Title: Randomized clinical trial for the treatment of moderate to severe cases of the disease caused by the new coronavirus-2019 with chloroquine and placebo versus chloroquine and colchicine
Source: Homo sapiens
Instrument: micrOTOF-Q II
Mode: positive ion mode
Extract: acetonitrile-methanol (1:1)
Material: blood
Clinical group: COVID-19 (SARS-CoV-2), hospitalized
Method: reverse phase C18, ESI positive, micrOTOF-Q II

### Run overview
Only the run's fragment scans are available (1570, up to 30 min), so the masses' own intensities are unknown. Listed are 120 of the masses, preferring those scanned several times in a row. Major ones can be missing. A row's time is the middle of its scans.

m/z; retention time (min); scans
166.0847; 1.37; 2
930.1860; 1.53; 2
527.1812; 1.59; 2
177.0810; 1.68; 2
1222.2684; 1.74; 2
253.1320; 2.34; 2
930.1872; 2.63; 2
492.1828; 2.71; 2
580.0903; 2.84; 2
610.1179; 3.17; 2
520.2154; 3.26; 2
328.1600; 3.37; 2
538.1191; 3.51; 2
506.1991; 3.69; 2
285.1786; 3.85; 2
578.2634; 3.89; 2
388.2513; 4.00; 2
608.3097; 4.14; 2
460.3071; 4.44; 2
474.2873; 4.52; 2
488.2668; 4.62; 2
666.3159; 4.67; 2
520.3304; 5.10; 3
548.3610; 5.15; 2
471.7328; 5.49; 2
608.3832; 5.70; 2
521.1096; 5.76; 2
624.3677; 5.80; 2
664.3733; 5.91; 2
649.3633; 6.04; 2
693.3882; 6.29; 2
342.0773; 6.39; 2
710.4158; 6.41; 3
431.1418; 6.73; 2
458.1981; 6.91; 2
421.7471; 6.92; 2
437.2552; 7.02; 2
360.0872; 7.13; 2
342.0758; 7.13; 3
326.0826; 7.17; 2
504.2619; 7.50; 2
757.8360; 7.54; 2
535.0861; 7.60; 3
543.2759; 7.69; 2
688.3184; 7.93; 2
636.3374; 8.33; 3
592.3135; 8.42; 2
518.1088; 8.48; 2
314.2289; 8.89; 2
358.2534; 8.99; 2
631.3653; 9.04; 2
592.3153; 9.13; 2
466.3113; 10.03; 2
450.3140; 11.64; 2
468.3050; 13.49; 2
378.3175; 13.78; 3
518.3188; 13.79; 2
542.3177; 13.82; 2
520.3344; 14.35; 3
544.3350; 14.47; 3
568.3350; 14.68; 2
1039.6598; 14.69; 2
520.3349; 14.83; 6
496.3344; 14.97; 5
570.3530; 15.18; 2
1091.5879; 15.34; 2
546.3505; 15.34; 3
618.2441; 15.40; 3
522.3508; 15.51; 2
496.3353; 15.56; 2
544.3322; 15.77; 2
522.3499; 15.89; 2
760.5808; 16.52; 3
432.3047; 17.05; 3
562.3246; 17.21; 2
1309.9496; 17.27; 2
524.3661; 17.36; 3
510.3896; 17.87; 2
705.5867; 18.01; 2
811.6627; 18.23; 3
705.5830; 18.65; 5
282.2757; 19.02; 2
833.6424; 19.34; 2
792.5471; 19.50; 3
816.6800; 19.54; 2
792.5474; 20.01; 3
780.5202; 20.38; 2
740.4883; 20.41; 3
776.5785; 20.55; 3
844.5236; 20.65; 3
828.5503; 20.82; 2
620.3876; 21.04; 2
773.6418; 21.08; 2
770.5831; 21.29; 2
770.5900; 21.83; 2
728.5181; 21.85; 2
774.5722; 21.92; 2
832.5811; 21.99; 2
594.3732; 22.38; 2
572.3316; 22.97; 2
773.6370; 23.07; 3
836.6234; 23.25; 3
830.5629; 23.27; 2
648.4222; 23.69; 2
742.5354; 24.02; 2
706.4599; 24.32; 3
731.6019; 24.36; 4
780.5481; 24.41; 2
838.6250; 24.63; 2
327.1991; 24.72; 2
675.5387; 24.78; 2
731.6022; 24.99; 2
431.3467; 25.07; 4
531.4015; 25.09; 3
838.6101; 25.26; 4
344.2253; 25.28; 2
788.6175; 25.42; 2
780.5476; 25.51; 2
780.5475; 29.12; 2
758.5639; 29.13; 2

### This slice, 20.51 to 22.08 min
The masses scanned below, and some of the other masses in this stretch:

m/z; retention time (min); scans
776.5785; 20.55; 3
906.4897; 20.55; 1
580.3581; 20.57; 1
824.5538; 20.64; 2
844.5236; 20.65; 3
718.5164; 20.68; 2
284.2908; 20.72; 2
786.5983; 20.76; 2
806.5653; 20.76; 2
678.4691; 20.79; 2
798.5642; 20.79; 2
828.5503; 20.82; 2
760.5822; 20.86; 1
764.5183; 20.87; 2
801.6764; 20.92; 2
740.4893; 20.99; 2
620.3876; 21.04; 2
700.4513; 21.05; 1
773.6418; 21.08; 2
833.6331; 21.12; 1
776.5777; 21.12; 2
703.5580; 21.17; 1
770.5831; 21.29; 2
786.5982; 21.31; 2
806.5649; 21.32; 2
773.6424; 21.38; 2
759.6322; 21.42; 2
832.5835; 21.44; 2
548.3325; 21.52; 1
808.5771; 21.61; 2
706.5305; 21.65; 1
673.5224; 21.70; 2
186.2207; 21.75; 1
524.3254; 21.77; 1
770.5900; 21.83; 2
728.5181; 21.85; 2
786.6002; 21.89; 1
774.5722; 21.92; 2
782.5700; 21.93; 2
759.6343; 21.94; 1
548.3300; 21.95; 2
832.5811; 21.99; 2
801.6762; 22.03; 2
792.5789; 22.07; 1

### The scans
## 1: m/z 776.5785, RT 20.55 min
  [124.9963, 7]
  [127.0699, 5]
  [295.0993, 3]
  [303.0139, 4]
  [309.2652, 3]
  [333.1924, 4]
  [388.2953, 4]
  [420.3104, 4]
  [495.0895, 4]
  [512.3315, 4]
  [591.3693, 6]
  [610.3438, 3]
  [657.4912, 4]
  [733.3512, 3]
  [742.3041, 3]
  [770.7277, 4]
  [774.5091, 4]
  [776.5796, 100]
Assigned ions: 591.3693 C30H56O9P+, 420.3104 C25H42NO4+. Tentatively the lipid PC 34:1;O (C42H82NO9P, [M+H]+).

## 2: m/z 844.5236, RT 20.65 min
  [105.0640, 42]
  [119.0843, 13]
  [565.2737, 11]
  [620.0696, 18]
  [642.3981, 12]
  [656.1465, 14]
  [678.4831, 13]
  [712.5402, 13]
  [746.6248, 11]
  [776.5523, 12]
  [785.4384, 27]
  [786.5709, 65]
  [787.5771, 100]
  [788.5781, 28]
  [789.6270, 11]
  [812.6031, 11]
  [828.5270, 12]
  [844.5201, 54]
Best ion formula, uncertain: C46H80KNO8P+. Another ion of the same compound would help confirm this. Some main peaks are unassigned, so the spectrum may be mixed.

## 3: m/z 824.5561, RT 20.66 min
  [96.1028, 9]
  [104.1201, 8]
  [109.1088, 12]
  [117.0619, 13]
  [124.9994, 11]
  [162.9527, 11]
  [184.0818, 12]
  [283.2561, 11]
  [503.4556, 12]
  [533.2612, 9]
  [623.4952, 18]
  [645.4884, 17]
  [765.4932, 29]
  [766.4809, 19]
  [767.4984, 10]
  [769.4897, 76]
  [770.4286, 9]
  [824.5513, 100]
Best ion formula, uncertain: C44H84KNO8P+. Another ion of the same compound would help confirm this.

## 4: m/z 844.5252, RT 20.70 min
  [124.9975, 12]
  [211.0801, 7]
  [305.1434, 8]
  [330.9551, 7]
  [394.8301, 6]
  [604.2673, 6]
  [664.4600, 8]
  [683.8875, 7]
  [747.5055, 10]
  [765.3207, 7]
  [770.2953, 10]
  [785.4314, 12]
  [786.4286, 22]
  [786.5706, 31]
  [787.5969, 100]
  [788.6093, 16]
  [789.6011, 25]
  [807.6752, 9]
Best ion formula, uncertain: C46H80KNO8P+. Another ion of the same compound would help confirm this. Some main peaks are unassigned, so the spectrum may be mixed.

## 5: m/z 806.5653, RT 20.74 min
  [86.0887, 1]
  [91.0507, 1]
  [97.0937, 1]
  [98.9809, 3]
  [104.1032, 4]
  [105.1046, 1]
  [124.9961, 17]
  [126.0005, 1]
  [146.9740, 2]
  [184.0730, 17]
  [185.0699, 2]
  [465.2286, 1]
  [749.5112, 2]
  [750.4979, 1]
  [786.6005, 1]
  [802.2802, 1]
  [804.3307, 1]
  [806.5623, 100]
Fragment formulas: 750.4979 C42H73NO8P+, 749.5112 C43H74O8P+, 184.0730 C5H15NO4P+. phosphatidylcholine; PC 38:6; C46H80NO8P; [M+H]+. Sum composition; the individual chains are not resolved.

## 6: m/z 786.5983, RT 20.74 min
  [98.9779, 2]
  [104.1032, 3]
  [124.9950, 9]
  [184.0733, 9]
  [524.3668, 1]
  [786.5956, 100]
PC 36:2, C44H84NO8P, [M+H]+; phosphatidylcholine by its class-specific fragments.

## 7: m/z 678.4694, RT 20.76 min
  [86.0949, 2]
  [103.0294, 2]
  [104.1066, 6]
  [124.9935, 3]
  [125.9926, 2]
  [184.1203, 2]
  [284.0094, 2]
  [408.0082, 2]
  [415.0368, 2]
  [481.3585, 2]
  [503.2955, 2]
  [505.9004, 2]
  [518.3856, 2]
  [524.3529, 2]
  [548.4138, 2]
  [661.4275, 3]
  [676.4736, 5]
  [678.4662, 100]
Low-mass fragments fit 104.1066 C5H14NO+, 86.0949 C5H12N+.

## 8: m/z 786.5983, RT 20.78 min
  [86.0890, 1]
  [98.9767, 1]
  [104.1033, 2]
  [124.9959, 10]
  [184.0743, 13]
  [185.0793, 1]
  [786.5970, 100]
phosphatidylcholine; PC 36:2; C44H84NO8P; [M+H]+.

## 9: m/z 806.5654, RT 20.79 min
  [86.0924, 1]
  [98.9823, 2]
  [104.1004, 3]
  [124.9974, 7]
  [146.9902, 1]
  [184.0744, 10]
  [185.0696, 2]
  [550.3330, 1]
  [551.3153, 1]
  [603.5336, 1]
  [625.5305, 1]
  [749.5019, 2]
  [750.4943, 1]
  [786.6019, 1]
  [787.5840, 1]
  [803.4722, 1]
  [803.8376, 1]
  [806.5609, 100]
Peaks explained: 749.5019 C43H74O8P+, 98.9823 H4O4P+. Lipid: PC 38:6 (C46H80NO8P, [M+H]+).

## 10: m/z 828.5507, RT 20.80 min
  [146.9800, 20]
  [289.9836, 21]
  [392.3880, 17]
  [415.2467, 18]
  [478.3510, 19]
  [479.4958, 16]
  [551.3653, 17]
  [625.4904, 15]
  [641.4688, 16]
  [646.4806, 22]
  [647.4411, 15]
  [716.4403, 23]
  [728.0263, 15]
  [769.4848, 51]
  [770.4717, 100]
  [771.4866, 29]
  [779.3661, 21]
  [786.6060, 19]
Appears at about the same time as scan 5, and together they fit one molecule, C46H80NO8P, as [M+H]+ there and [M+Na]+ here. The ion is then C46H80NNaO8P+.

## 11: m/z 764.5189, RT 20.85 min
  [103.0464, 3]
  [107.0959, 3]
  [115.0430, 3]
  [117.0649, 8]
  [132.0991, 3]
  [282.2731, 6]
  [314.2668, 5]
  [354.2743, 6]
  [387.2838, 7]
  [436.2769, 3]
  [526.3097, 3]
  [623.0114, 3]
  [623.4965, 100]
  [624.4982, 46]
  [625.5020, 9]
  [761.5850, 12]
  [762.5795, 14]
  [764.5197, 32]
phosphatidylethanolamine; PE 38:6; C43H74NO8P; [M+H]+.

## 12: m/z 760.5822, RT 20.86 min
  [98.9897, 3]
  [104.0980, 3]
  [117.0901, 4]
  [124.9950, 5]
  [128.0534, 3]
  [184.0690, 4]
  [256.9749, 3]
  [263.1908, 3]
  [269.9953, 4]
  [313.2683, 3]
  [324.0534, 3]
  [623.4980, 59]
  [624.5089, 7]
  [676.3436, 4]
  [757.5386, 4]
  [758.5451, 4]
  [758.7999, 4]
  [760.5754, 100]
Fragments: 624.5089 C37H71NO4P+, 117.0901 C6H13O2+. Likely the lipid PC 34:1 (C42H82NO8P, [M+H]+). (p = 0.74)

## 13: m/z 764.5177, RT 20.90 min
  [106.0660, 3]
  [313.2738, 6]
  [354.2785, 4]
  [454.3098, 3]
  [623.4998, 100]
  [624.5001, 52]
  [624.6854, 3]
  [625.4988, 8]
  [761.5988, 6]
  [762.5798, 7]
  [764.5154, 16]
phosphatidylethanolamine; PE 38:6; C43H74NO8P; [M+H]+.

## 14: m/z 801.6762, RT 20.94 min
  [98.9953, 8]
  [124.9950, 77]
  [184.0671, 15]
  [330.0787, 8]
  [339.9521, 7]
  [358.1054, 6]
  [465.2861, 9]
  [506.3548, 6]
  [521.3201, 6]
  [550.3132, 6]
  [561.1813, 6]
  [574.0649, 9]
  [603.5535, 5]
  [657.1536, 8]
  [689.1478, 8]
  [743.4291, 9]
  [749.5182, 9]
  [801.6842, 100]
Best ion formula, uncertain: C46H94N2O6P+.

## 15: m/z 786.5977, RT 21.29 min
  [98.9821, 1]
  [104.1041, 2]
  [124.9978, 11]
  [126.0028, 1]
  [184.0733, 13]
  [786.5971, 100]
Lipid: PC 36:2 (C44H84NO8P, [M+H]+).

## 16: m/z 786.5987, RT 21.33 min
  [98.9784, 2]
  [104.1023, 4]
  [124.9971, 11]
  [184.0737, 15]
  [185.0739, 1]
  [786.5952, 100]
phosphatidylcholine; PC 36:2; C44H84NO8P; [M+H]+.

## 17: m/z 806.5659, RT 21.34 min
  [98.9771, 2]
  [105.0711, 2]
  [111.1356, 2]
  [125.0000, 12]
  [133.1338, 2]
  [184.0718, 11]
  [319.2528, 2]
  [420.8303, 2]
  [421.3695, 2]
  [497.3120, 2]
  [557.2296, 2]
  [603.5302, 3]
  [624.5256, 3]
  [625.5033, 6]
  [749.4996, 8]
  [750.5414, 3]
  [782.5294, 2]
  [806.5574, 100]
Assigned product ions: 750.5414 C43H77NO7P+, 184.0718 C5H15NO4P+, 125.0000 C2H6O4P+, 105.0711 C8H9+. Fragments are those of a phosphatidylcholine. Mass fits PC 38:6, C46H80NO8P, as [M+H]+.

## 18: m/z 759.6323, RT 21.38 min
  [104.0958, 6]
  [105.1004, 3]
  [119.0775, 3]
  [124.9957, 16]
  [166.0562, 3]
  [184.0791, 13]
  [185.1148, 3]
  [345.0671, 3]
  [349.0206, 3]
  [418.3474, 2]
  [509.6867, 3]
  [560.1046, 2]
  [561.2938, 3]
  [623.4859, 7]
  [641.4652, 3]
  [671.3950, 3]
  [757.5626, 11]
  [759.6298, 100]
Best ion formula, uncertain: C43H88N2O6P+. A better scan would help confirm this.

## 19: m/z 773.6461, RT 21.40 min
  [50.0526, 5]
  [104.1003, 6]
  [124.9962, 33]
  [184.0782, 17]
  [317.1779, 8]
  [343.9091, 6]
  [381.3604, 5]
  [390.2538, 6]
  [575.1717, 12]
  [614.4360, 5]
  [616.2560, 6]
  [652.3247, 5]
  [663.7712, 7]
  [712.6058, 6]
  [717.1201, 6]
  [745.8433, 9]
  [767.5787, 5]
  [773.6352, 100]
Tentatively the lipid SM 39:1;O2 (C44H89N2O6P, [M+H]+).

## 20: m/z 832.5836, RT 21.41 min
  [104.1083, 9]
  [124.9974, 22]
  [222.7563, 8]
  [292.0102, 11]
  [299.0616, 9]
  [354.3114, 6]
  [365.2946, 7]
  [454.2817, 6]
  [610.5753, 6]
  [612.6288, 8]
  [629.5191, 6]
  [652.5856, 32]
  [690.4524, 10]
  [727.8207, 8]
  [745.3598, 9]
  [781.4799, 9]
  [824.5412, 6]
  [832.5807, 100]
Tentatively the lipid PC O-40:8;O (C48H82NO8P, [M+H]+).

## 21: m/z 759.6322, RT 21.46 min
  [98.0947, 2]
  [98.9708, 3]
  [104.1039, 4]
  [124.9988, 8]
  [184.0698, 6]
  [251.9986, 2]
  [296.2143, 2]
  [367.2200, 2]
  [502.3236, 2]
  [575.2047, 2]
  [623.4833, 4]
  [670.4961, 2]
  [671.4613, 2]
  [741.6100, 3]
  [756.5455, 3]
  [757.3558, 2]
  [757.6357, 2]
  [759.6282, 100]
Likely formula C43H87N2O6P ([M+H]+, ion C43H88N2O6P+).

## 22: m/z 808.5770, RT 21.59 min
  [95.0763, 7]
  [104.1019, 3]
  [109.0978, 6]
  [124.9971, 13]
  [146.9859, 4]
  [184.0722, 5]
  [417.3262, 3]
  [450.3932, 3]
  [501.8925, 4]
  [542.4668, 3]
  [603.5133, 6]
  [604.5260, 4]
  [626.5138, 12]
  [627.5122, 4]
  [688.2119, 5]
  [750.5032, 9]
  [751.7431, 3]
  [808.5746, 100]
Best ion formula, uncertain: C46H83NO8P+. A better scan would help confirm this.

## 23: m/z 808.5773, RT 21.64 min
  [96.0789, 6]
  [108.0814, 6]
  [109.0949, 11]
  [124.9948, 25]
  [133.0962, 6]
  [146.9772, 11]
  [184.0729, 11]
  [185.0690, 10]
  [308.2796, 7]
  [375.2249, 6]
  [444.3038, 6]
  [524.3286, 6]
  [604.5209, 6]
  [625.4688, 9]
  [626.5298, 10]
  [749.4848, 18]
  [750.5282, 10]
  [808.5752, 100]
Best ion formula, uncertain: C46H83NO8P+. A better scan would help confirm this.

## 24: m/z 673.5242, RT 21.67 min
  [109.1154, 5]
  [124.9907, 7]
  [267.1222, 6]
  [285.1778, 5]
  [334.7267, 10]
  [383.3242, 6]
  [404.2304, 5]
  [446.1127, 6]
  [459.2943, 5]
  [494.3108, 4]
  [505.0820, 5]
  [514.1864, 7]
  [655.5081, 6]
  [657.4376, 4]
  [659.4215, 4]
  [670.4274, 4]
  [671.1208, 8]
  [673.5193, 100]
Best ion formula, uncertain: C37H74N2O6P+. A better scan would help confirm this.

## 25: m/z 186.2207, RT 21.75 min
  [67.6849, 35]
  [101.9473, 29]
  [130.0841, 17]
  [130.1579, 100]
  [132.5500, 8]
Precursor loses C4H8 to 130.1579. Ion formula C12H28N+; adduct and structure open. (p = 1.00) Likely class: Organonitrogen compounds.

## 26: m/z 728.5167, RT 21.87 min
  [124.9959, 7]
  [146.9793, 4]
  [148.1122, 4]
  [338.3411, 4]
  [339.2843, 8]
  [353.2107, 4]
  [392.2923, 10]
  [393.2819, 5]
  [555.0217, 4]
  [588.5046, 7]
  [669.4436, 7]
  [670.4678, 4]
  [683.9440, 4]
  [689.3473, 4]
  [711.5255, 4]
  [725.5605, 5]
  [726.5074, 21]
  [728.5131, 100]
Precursor loses C3H9N to 669.4436. Low-mass fragments fit 148.1122 C10H14N+.

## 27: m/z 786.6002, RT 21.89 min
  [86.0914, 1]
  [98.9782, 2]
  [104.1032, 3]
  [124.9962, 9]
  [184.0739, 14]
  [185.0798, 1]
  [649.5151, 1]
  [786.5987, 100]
phosphatidylcholine; PC 36:2; C44H84NO8P; [M+H]+.

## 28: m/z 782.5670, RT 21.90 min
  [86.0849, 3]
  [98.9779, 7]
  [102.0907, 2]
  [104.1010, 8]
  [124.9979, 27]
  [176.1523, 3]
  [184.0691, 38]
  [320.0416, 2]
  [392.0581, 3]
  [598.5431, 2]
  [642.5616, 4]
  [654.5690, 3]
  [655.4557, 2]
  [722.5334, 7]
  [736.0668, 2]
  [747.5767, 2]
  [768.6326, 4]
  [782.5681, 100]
Fragments: 124.9979 C2H6O4P+, 102.0907 C5H12NO+. Best ion formula, uncertain: C44H81NO8P+.

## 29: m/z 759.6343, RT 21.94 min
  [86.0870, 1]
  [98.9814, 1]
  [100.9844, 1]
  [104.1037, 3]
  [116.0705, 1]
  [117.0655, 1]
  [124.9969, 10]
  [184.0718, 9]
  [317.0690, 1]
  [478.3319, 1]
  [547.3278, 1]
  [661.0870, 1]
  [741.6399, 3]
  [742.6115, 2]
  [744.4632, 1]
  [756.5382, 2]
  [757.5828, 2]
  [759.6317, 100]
Assigned product ions: 742.6115 C43H85NO6P+, 478.3319 C24H49NO6P+, 184.0718 C5H15NO4P+, 124.9969 C4HN2O3+. Lipid: SM 38:1;O2 (C43H87N2O6P, [M+H]+).

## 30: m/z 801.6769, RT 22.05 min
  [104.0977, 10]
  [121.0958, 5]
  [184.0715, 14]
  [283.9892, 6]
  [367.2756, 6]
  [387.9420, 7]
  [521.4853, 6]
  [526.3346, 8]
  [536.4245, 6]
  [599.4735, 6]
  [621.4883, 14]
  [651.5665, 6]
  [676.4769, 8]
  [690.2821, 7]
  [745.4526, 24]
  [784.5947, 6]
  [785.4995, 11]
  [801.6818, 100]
Assigned ions: 621.4883 C33H70N2O6P+, 599.4735 C35H68O5P+, 184.0715 C5H15NO4P+. sphingomyelin; SM 41:1;O2; C46H93N2O6P; [M+H]+.

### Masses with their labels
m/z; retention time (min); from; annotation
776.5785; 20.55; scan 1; tentatively PC 34:1;O, C42H82NO9P [M+H]+
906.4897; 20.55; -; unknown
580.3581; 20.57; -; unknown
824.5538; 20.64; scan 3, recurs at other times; tentatively C44H84KNO8P+ (perhaps background, or a peak's tail)
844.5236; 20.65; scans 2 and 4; tentatively C46H80KNO8P+ (the spectrum may be mixed)
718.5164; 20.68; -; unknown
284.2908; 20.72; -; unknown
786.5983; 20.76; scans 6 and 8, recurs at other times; PC 36:2, C44H84NO8P [M+H]+ (perhaps background, or a peak's tail)
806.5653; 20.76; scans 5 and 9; PC 38:6, C46H80NO8P [M+H]+
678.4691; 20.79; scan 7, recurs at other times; unknown (perhaps background, or a peak's tail)
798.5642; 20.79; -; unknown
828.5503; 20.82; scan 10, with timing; probably [M+Na]+ of the molecule that gives 806.5653 (PC 38:6)
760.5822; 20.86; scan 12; likely PC 34:1, C42H82NO8P [M+H]+
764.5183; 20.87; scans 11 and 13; PE 38:6, C43H74NO8P [M+H]+
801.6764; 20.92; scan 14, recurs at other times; tentatively C46H94N2O6P+ (perhaps background, or a peak's tail)
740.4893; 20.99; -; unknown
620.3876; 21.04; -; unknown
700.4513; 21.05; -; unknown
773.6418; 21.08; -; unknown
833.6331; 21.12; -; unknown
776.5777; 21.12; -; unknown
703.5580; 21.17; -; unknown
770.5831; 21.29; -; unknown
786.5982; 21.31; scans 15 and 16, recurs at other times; PC 36:2, C44H84NO8P [M+H]+ (perhaps background, or a peak's tail)
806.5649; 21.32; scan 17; PC 38:6, C46H80NO8P [M+H]+
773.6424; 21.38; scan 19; tentatively SM 39:1;O2, C44H89N2O6P [M+H]+
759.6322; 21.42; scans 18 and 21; probably C43H87N2O6P [M+H]+
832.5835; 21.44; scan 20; tentatively PC O-40:8;O, C48H82NO8P [M+H]+
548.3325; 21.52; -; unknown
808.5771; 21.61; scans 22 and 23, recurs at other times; tentatively C46H83NO8P+ (perhaps background, or a peak's tail)
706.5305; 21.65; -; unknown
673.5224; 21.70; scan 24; tentatively C37H74N2O6P+
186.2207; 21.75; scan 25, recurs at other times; C12H28N+ (perhaps background, or a peak's tail)
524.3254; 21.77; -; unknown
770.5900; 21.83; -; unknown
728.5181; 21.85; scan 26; unknown
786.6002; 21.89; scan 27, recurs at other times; PC 36:2, C44H84NO8P [M+H]+ (perhaps background, or a peak's tail)
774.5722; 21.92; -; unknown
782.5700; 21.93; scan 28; tentatively C44H81NO8P+
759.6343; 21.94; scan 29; SM 38:1;O2, C43H87N2O6P [M+H]+
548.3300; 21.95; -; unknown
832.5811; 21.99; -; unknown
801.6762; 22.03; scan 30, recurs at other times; SM 41:1;O2, C46H93N2O6P [M+H]+ (perhaps background, or a peak's tail)
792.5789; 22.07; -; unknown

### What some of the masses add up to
- At 20.76 min, 2 masses probably come from one molecule, PC 38:6 (C46H80NO8P): 806.5653 [M+H]+ and 828.5503 [M+Na]+.